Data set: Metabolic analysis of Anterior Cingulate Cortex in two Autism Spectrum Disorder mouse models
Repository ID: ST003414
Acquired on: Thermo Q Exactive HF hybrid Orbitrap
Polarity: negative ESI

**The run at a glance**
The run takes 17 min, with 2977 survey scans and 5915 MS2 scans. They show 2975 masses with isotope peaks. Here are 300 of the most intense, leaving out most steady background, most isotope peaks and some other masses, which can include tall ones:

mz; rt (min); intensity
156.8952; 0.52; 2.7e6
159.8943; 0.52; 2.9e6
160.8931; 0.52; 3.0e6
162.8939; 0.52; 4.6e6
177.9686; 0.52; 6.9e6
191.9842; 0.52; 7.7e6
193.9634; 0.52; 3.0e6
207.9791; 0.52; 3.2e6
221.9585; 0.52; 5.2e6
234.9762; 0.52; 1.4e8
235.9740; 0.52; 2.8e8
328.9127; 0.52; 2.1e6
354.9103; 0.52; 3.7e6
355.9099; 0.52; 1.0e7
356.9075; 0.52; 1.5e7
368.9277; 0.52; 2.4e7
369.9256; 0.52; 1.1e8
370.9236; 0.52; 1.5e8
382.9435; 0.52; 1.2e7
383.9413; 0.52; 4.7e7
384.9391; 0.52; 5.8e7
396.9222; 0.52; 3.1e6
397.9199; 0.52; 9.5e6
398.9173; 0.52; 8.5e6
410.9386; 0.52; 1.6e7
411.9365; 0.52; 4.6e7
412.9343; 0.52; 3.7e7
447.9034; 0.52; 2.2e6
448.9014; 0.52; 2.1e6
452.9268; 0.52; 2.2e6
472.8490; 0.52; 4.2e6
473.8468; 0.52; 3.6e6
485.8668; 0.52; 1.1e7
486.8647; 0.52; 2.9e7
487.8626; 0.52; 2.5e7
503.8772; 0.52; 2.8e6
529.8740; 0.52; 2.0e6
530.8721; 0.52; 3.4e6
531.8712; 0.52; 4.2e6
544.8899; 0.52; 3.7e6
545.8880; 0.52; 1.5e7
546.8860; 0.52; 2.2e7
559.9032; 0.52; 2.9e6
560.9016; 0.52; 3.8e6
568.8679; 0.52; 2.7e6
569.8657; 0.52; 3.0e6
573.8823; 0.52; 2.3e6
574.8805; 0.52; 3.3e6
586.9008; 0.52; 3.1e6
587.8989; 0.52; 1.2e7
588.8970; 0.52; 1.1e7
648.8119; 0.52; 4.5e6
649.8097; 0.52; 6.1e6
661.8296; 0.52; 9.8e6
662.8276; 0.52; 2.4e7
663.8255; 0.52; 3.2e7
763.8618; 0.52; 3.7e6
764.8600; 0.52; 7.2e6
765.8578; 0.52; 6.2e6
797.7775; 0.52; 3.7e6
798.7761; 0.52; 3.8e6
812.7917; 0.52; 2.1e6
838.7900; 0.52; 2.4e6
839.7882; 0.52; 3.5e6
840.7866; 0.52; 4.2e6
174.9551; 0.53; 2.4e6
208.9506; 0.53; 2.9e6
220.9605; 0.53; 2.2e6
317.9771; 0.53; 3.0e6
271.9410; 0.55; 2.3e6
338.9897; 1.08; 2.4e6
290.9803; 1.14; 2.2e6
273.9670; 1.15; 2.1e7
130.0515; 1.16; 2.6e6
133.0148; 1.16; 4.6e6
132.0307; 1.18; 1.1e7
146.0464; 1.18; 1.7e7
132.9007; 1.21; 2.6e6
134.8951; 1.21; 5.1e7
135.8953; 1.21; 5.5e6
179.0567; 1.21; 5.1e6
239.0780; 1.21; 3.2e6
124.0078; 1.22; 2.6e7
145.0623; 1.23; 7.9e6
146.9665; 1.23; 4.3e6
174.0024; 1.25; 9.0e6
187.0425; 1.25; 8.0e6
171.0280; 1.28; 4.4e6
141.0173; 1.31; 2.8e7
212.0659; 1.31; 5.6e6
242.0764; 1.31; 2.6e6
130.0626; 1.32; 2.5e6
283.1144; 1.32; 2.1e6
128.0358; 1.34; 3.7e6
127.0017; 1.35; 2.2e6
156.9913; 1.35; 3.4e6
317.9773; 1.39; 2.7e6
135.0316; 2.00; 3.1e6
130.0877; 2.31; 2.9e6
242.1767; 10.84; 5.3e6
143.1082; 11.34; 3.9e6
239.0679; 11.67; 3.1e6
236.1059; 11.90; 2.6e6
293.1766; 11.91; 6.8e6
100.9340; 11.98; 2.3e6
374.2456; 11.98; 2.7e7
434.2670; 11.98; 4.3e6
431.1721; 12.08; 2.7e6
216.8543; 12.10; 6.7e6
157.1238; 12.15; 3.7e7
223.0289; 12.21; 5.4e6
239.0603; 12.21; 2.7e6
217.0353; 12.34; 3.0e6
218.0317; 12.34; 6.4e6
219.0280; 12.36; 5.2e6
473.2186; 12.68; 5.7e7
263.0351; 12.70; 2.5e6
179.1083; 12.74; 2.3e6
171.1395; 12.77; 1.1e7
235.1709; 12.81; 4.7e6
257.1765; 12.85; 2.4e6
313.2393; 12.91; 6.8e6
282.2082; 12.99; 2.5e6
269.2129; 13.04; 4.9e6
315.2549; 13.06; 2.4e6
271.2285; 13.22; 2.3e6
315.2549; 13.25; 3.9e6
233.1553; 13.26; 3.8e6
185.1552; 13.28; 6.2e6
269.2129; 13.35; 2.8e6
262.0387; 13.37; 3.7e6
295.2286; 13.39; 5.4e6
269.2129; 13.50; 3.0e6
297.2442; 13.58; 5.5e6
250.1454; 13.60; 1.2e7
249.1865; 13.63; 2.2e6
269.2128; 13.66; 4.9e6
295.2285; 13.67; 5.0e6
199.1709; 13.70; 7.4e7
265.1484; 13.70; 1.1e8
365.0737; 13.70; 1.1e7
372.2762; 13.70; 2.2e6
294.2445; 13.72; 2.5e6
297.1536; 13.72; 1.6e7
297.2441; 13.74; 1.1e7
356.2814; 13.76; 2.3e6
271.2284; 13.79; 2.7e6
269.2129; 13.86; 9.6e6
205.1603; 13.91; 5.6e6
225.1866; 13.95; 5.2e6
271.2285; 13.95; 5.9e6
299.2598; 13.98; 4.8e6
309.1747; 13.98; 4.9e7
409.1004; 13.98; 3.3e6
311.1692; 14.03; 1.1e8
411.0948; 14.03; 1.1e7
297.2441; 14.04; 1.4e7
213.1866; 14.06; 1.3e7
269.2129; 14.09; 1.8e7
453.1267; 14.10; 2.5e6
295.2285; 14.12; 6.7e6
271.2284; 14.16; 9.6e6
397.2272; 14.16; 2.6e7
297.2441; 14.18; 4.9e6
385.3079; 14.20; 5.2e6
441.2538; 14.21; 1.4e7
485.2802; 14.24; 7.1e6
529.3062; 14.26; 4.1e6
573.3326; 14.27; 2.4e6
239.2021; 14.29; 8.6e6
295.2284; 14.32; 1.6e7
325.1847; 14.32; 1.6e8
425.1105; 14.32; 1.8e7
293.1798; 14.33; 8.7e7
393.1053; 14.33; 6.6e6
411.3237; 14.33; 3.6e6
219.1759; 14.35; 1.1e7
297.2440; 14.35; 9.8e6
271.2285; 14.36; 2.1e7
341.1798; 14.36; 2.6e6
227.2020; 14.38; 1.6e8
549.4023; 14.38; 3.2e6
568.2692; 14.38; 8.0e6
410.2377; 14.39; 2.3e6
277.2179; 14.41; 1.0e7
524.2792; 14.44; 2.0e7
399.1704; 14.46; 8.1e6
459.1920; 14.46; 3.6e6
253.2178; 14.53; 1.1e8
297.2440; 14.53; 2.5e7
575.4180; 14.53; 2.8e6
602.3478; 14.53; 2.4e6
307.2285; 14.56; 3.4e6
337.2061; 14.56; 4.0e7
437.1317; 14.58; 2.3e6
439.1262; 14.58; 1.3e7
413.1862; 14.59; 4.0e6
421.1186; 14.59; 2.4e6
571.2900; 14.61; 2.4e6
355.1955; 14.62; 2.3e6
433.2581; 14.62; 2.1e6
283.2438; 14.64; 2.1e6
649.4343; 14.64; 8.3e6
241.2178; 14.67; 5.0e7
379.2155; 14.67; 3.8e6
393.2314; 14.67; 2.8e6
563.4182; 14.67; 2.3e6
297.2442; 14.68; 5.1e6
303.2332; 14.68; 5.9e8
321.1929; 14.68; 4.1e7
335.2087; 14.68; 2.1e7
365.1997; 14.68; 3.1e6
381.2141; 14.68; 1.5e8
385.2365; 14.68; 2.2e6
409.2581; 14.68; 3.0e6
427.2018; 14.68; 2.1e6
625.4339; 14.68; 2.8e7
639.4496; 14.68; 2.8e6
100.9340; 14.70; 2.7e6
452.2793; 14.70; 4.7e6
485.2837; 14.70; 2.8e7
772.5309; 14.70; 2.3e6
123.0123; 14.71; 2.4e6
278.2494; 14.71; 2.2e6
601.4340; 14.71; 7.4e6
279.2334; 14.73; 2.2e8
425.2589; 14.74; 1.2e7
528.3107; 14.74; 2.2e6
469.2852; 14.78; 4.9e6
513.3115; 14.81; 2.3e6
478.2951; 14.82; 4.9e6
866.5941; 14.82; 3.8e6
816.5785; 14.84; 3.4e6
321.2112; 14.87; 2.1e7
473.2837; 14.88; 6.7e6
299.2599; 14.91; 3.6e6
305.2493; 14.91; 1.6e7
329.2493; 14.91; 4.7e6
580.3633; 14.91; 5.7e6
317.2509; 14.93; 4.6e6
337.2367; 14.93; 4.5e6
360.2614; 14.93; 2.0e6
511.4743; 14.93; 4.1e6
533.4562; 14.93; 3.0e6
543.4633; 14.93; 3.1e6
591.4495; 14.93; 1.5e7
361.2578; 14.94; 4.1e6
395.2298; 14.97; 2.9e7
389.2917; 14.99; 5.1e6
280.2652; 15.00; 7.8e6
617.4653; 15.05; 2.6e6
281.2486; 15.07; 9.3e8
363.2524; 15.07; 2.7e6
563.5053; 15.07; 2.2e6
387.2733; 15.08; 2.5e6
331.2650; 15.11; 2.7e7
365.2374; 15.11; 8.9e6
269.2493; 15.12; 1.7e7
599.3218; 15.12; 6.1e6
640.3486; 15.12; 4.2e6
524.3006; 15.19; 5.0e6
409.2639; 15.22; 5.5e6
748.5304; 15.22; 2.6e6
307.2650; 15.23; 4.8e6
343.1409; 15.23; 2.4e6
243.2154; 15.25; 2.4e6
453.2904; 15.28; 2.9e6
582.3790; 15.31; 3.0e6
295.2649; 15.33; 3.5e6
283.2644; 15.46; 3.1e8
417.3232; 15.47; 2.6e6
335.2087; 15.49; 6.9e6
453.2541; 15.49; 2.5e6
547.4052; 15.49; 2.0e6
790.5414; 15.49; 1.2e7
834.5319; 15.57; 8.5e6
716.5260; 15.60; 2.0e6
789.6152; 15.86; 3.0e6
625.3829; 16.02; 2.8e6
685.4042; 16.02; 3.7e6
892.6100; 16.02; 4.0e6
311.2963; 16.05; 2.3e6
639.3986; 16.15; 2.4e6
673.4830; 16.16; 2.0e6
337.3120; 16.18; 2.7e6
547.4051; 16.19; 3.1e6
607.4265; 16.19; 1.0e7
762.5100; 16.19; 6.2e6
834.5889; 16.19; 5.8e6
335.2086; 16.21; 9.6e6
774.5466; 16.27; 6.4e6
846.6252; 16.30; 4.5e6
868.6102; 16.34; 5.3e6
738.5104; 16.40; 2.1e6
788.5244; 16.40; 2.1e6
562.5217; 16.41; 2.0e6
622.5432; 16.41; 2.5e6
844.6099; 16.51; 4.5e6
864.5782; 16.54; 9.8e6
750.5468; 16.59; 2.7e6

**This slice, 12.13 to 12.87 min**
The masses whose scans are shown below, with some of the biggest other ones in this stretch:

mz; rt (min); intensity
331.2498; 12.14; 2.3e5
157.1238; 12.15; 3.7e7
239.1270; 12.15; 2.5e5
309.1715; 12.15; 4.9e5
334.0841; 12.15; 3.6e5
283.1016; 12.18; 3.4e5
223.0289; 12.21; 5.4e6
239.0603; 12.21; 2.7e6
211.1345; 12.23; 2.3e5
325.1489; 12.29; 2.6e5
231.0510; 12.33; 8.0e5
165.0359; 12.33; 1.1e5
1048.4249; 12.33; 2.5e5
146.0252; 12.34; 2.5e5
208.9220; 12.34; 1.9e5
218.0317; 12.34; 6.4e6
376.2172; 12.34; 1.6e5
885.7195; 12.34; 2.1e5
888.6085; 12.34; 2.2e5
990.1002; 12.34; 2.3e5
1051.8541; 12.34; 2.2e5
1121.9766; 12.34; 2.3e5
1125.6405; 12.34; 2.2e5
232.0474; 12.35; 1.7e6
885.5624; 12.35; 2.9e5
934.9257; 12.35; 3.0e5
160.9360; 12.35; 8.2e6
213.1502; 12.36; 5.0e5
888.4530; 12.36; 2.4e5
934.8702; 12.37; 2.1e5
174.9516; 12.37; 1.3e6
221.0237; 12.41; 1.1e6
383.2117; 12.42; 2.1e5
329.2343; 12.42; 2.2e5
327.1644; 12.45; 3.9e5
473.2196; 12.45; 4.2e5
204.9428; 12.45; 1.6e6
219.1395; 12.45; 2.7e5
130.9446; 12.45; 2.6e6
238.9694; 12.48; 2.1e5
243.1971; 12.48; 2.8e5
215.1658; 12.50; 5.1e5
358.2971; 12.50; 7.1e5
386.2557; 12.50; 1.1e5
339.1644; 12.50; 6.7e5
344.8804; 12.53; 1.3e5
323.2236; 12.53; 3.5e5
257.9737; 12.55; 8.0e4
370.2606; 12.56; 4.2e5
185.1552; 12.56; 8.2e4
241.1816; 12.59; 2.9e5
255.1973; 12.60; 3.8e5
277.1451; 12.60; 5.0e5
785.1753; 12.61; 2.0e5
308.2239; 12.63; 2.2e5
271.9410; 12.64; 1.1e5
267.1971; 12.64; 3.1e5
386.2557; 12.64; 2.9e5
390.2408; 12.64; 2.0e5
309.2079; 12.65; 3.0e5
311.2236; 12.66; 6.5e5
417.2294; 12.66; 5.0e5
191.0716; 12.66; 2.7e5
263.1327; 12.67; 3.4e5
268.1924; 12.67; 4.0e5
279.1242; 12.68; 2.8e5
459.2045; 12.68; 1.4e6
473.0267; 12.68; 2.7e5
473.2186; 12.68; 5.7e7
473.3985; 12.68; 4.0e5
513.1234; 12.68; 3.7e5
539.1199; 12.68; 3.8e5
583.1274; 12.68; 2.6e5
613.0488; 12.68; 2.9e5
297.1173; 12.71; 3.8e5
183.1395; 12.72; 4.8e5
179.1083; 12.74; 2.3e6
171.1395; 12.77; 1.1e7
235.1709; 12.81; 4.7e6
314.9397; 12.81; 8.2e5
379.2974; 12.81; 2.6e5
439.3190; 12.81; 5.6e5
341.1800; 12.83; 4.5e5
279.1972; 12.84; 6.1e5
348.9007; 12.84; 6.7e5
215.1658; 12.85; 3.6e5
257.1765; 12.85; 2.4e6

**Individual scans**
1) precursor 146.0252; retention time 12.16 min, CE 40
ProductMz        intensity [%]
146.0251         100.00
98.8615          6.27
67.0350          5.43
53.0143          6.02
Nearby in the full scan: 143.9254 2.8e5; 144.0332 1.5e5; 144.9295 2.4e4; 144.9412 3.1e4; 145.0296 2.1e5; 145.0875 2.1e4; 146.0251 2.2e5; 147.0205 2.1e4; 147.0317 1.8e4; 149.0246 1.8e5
Ion formula probably C8H4NO2-.

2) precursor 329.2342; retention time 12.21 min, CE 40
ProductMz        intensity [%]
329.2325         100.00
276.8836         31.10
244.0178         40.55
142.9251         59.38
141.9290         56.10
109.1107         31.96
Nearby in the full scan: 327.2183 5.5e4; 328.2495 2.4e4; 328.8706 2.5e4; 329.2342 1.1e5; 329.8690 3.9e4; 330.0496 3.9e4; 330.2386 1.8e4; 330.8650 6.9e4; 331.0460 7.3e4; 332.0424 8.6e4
Ion formula probably C18H33O5-. Some main peaks are unassigned, so the spectrum may be mixed.

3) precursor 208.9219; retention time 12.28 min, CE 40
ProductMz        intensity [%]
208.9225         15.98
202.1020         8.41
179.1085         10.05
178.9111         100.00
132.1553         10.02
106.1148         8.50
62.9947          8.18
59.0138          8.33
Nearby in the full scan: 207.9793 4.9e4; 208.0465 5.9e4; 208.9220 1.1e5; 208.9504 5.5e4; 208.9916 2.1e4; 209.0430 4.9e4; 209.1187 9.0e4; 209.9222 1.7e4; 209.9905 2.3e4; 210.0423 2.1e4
Reads as inorganic or metal-containing ion. A better scan would help confirm this. Estimated probability 0.78. The spectrum may be mixed.

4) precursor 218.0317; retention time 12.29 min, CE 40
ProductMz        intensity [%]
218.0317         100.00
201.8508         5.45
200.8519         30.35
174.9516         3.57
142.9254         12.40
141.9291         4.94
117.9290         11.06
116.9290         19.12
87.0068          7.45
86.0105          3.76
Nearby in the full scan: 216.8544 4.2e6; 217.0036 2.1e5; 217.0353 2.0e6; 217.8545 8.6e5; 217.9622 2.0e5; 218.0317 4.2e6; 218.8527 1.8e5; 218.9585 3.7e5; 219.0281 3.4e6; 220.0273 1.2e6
Reads as inorganic or metal-containing ion. Estimated probability 0.80.

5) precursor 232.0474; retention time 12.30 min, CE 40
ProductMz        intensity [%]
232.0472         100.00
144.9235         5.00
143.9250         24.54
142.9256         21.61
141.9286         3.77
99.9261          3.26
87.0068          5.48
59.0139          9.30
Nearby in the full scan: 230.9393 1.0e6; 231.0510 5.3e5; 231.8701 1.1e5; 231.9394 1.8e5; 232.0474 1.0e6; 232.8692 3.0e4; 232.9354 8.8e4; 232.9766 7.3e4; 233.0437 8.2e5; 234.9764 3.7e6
Reads as inorganic or metal-containing ion. A better scan would help confirm this. Estimated probability 0.78.

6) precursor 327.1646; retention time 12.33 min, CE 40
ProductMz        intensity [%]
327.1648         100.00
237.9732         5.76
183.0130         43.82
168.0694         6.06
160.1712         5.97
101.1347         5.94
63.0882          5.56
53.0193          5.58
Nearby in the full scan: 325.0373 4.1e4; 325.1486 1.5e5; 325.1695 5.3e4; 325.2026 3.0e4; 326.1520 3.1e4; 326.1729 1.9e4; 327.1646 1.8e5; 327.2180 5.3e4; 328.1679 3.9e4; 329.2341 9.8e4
C17H27O4S-; most likely C17H28O4S as [M-H]-. No structure assigned. A better scan would help confirm this. Estimated probability 0.92.
Peak formulas, by exact mass:
- 327.1648: precursor
- 183.0130: C8H7O3S- (C9H20O lost)
- 101.1347: C7H17-

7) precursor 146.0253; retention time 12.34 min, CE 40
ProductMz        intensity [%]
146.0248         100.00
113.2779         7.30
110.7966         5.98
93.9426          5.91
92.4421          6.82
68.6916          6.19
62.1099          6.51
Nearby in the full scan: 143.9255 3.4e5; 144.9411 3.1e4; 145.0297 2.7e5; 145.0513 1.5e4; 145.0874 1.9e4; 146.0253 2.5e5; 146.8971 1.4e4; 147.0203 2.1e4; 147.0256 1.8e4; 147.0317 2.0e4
Ion formula probably C8H4NO2-. A better scan would help confirm this.

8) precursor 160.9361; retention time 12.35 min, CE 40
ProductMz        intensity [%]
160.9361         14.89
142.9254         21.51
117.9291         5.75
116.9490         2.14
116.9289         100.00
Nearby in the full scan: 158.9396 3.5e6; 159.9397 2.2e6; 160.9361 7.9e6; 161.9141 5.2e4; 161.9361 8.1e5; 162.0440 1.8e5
Reads as inorganic or metal-containing ion. Estimated probability 0.80.

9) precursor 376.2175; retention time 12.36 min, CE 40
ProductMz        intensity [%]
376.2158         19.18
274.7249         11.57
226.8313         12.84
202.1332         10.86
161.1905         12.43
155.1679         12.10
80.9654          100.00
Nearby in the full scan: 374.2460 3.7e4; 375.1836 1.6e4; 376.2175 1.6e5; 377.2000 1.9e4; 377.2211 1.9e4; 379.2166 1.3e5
Ion formula probably C18H34NO5S-. A better scan would help confirm this. Estimated probability 0.80.
Peak formulas, by exact mass:
- 376.2158: precursor
- 80.9654: HO3S-

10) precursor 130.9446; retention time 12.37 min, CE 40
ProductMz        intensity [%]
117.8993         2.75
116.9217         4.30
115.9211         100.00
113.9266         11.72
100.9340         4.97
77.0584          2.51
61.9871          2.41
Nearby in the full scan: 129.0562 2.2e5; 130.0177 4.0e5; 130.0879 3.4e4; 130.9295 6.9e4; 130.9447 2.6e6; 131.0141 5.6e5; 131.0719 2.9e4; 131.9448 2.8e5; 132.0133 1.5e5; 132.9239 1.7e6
Reads as inorganic or metal-containing ion. Estimated probability 0.80.

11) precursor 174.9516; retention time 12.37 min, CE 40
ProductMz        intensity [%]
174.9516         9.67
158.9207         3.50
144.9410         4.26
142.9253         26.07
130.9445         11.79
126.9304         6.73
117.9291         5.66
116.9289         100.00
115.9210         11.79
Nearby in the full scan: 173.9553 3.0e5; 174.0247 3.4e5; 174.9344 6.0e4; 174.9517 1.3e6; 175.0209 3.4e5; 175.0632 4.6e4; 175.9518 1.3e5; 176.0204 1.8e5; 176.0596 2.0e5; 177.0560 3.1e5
Reads as inorganic or metal-containing ion. Estimated probability 0.80.

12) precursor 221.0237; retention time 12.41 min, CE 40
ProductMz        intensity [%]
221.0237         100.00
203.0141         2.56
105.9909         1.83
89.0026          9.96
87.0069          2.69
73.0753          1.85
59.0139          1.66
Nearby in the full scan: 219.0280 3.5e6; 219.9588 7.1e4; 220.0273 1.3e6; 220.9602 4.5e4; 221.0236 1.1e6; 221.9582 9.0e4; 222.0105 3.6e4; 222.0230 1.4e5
Precursor loses H2O to 203.0141.

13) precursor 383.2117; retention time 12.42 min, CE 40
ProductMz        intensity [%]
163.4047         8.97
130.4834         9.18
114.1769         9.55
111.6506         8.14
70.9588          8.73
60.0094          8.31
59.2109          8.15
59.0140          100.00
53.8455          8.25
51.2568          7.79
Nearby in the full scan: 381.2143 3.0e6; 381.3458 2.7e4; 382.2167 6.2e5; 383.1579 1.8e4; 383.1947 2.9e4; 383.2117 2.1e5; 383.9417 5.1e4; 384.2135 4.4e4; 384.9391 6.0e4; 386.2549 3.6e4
Ion formula probably C17H33O9-. What was isolated is the M+2 isotope of that ion. Estimated probability 0.65.

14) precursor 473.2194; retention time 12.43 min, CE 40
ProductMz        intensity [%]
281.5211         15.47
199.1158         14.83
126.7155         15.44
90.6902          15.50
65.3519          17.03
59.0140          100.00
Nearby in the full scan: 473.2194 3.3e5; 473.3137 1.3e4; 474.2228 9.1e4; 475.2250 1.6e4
Ion formula probably C26H33O8-. A better scan would help confirm this. Estimated probability 0.82.
Peak formulas, by exact mass:
- 59.0140: C2H3O2-

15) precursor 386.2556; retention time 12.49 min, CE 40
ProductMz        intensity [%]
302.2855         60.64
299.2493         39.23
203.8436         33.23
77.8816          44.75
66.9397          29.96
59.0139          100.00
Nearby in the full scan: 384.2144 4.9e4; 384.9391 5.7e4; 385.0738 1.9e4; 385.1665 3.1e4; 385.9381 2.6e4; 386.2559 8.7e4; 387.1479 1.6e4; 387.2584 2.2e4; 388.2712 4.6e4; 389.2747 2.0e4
Ion formula probably C20H36NO6-. A better scan would help confirm this. Some main peaks are unassigned, so the spectrum may be mixed.

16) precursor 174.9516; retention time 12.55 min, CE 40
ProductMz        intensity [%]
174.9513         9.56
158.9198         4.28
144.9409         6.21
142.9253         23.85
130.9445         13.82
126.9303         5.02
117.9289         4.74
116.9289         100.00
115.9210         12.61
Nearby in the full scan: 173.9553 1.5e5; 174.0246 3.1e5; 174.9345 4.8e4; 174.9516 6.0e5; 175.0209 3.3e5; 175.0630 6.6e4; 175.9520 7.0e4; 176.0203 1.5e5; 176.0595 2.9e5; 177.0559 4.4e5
Reads as inorganic or metal-containing ion. Estimated probability 0.80.

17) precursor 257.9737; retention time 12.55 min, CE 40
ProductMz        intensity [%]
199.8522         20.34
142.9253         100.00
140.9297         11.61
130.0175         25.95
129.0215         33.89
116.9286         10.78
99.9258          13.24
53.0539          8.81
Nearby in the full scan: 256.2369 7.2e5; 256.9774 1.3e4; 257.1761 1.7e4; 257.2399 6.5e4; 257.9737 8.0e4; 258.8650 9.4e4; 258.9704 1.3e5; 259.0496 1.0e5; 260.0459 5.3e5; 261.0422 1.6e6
Reads as inorganic or metal-containing ion. Estimated probability 0.65.

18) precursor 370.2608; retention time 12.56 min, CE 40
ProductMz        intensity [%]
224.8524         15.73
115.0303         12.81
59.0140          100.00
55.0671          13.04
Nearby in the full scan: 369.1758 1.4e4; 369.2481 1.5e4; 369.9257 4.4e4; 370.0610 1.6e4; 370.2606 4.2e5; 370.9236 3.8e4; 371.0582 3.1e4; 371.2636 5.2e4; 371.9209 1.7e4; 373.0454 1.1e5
Ion formula probably C20H36NO5-. Estimated probability 0.80.
Peak formulas, by exact mass:
- 59.0140: C2H3O2-

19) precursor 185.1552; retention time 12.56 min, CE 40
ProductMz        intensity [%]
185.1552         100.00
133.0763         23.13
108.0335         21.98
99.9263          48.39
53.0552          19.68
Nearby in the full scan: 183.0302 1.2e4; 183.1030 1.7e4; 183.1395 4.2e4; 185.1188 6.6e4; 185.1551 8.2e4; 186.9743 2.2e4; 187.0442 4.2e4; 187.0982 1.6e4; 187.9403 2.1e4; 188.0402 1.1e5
C11H21O2-; most likely C11H22O2 as [M-H]-. No structure assigned.

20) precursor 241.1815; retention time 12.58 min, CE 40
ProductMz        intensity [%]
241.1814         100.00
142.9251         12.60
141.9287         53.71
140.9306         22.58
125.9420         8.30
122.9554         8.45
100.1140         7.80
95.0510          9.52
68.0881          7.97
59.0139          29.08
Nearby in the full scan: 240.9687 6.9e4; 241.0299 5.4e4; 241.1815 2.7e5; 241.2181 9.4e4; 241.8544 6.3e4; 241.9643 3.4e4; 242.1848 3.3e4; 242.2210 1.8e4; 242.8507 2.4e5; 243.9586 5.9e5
Ion formula probably C14H25O3-. A better scan would help confirm this. The spectrum may be mixed.

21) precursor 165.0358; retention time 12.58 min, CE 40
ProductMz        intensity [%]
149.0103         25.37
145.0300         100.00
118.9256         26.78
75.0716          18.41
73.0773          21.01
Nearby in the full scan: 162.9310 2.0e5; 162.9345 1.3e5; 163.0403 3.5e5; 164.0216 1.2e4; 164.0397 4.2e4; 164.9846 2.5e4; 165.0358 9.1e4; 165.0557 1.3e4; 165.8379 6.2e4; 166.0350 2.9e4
Precursor loses HF to 145.0300.

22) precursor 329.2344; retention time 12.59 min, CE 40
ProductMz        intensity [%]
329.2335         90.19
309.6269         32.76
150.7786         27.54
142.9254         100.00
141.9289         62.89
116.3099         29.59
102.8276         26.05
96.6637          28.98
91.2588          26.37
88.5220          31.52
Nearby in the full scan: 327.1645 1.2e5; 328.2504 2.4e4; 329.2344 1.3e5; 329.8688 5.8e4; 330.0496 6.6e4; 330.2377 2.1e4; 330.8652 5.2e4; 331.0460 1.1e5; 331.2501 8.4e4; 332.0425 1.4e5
Ion formula probably C18H33O5-. A better scan would help confirm this. Some main peaks are unassigned, so the spectrum may be mixed.

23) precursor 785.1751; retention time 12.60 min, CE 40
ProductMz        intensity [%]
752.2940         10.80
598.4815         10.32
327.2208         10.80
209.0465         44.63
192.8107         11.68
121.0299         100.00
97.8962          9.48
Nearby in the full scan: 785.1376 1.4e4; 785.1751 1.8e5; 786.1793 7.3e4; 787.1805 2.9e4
[M-H]- of C40H34O17; best candidate, uncertain: O=C(O)c1ccc(C(=O)OCCOC(=O)c2ccc(C(=O)OCCOC(=O)c3ccc(C(=O)OCCOC(=O)c4ccc(C(=O)OCCO)cc4)cc3)cc2)cc1. A better scan would help confirm this. Estimated probability 0.61.
Peak formulas, by exact mass:
- 209.0465: C10H9O5-
- 121.0299: C7H5O2-
Structure candidates for C40H34O17 [M-H]-, most likely first:
- O=C(O)c1ccc(C(=O)OCCOC(=O)c2ccc(C(=O)OCCOC(=O)c3ccc(C(=O)OCCOC(=O)c4ccc(C(=O)OCCO)cc4)cc3)cc2)cc1, p=0.61
- something else, p=0.39

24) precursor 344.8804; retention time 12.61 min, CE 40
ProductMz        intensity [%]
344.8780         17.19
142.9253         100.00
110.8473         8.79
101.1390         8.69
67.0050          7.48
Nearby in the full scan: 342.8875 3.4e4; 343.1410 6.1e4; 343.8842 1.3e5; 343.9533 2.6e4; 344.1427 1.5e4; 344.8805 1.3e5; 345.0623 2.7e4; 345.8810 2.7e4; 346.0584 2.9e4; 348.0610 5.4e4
Reads as inorganic or metal-containing ion. A better scan would help confirm this. Estimated probability 0.78.

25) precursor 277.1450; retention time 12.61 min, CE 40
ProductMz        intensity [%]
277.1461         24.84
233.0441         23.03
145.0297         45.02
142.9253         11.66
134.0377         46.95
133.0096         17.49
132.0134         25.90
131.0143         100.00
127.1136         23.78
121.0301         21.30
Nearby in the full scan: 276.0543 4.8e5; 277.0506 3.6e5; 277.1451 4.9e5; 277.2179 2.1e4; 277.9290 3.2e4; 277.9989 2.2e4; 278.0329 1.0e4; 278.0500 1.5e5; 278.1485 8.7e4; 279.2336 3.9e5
C16H21O4-; most likely C16H22O4 as [M-H]-. No structure assigned. Estimated probability 1.00. Likely class: Benzene and substituted derivatives.
Peak formulas, by exact mass:
- 277.1461: precursor
- 145.0297: C9H5O2- (C7H16O2 lost)
- 134.0377: C8H6O2-•
- 127.1136: C8H15O- (C8H6O3 lost)
- 121.0301: C7H5O2- (C9H16O2 lost)
Structure candidates for C16H22O4 [M-H]-, most likely first:
- Octyl hydrogen phthalate, CCCCCCCCOC(=O)c1ccccc1C(=O)O, p=0.25
- MEHP, CCCCC(CC)COC(=O)c1ccccc1C(=O)O, p=0.13
- something else, p=0.62

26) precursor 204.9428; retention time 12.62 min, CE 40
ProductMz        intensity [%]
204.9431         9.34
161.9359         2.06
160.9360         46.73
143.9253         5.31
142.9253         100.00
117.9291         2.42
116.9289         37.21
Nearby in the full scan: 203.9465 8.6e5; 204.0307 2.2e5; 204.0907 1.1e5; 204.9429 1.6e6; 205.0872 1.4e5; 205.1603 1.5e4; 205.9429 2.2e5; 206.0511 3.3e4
Reads as inorganic or metal-containing ion. Estimated probability 0.80.

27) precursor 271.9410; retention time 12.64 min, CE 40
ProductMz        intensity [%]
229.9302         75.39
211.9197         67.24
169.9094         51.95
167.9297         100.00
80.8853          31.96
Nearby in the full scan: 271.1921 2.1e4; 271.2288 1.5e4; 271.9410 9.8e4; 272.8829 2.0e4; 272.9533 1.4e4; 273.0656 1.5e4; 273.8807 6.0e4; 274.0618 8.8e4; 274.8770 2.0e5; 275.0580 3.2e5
Reads as inorganic or metal-containing ion. Estimated probability 0.80.

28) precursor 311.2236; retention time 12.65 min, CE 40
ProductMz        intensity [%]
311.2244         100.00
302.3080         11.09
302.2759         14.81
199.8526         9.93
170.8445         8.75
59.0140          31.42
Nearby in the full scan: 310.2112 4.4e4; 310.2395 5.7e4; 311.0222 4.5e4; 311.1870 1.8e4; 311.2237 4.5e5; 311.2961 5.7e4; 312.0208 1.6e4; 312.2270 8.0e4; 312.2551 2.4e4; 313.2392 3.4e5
Ion formula probably C18H31O4-.

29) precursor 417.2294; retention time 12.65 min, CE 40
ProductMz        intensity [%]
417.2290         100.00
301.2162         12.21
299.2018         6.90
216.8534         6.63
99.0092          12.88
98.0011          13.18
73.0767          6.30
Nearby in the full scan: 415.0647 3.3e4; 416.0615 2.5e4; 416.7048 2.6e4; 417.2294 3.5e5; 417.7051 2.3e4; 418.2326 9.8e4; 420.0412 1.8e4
C24H33O6-; most likely C24H34O6 as [M-H]-. No structure assigned. Estimated probability 0.94.
Peak formulas, by exact mass:
- 417.2290: precursor
- 299.2018: C20H27O2- (C4H6O4 lost)
- 99.0092: C4H3O3-
- 98.0011: C4H2O3-•
Structure candidates for C24H34O6 [M-H]-, most likely first:
- CC(C)C1=CC23CCC4C(C)(C(=O)O)CCCC4(C)C2CC1C(C(=O)O)C3C(=O)O, p=0.43
- CC(C)C1=CC23CCC4C(C)(C(=O)O)CCCC4(C)C2CC1C(OC=O)C3C(=O)O, p=0.05
- something else, p=0.52

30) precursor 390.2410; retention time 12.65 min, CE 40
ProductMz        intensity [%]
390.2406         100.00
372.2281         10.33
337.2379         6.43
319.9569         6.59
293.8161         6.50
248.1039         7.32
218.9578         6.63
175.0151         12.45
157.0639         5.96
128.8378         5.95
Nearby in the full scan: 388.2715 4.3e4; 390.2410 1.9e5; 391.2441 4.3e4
Ion formula probably C21H32N3O4-. A better scan would help confirm this.

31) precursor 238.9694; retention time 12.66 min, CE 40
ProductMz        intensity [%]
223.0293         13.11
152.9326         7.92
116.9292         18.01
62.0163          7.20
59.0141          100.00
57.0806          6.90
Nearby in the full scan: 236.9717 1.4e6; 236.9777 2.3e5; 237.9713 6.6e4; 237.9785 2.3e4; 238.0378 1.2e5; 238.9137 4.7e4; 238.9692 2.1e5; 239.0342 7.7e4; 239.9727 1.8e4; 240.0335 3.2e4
Tentative formulas, best first: C6H7O6S2- 0.35.

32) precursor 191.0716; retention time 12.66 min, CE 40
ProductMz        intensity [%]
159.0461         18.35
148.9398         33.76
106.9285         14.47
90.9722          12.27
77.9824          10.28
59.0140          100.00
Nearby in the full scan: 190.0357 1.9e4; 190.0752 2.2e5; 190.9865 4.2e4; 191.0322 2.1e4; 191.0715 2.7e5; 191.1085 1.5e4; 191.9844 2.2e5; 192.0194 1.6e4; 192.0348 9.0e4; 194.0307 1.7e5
Precursor loses CH4O to 159.0461.

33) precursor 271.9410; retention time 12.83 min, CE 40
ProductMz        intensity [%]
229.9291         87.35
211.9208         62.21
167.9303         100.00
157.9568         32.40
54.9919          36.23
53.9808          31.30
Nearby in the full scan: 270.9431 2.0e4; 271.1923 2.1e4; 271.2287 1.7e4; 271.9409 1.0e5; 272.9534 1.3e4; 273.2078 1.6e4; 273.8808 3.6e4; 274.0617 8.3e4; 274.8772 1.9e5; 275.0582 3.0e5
Reads as inorganic or metal-containing ion. Estimated probability 0.80.

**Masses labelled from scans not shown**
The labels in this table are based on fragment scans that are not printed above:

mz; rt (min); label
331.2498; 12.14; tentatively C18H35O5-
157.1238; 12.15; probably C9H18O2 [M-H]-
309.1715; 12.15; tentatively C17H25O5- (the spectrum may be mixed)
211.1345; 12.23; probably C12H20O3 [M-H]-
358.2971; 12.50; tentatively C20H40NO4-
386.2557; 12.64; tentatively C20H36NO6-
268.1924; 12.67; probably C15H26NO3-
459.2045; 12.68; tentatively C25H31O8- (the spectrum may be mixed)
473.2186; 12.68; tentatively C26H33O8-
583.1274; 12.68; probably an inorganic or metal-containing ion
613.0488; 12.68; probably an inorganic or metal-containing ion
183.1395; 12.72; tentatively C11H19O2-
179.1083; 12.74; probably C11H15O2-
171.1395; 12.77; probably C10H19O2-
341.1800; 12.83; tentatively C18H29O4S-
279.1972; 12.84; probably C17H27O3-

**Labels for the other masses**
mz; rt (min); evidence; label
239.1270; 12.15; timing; probably [M-H+CH3COONa]- of the molecule that gives 157.1238 (C9H18O2)
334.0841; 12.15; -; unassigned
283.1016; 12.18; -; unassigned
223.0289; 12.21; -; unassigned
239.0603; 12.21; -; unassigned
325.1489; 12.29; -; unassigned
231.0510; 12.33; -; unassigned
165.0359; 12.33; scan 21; unassigned
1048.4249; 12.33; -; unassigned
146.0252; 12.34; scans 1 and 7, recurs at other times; tentatively C8H4NO2- (perhaps background, or a peak's tail)
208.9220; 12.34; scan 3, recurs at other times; probably an inorganic or metal-containing ion (perhaps background, or a peak's tail)
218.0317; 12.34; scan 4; probably an inorganic or metal-containing ion
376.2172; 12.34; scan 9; tentatively C18H34NO5S-
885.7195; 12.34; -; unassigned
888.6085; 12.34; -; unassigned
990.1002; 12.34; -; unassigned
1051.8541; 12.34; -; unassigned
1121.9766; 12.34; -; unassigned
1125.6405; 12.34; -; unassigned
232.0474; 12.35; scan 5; probably an inorganic or metal-containing ion
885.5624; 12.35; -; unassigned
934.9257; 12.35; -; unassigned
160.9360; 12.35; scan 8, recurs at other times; probably an inorganic or metal-containing ion (perhaps background, or a peak's tail)
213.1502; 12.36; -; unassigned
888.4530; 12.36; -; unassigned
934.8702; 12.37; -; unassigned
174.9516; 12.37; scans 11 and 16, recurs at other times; probably an inorganic or metal-containing ion (perhaps background, or a peak's tail)
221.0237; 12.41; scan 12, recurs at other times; unassigned (perhaps background, or a peak's tail)
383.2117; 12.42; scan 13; perhaps an isotope peak of C17H33O9-
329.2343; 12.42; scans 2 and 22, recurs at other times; tentatively C18H33O5- (the spectrum may be mixed) (perhaps background, or a peak's tail)
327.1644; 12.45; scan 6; probably C17H28O4S [M-H]-
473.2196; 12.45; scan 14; tentatively C26H33O8-
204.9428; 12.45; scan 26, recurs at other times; probably an inorganic or metal-containing ion (perhaps background, or a peak's tail)
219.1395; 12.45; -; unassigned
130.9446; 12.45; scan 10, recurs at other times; probably an inorganic or metal-containing ion (perhaps background, or a peak's tail)
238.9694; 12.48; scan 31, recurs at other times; unassigned (perhaps background, or a peak's tail)
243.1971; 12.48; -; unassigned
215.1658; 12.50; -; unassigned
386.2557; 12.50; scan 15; tentatively C20H36NO6- (the spectrum may be mixed)
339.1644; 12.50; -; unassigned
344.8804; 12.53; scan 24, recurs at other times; probably an inorganic or metal-containing ion (perhaps background, or a peak's tail)
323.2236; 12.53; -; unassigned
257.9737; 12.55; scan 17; probably an inorganic or metal-containing ion
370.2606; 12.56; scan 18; tentatively C20H36NO5-
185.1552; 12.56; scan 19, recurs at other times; probably C11H22O2 [M-H]- (perhaps background, or a peak's tail)
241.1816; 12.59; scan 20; tentatively C14H25O3- (the spectrum may be mixed)
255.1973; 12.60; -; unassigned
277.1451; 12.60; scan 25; probably C16H22O4 [M-H]-
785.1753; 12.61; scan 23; tentatively O=C(O)c1ccc(C(=O)OCCOC(=O)c2ccc(C(=O)OCCOC(=O)c3ccc(C(=O)OCCOC(=O)c4ccc(C(=O)OCCO)cc4)cc3)cc2)cc1, C40H34O17 [M-H]-, usually a lab contaminant
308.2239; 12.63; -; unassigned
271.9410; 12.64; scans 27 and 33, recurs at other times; probably an inorganic or metal-containing ion (perhaps background, or a peak's tail)
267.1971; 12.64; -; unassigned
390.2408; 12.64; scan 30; tentatively C21H32N3O4-
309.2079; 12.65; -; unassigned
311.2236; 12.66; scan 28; tentatively C18H31O4-
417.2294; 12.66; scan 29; probably C24H34O6 [M-H]-
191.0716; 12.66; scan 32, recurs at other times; unassigned (perhaps background, or a peak's tail)
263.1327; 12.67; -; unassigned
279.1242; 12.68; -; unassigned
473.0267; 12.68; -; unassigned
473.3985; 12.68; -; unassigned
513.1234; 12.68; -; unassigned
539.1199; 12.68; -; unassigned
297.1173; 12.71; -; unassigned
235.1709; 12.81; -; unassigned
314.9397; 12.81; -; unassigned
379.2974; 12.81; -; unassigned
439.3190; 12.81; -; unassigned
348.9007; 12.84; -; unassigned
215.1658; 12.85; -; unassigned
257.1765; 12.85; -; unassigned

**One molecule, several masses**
- At 12.15 min, 2 masses probably come from one molecule, C9H18O2: 157.1238 [M-H]- and 239.1270 [M-H+CH3COONa]-.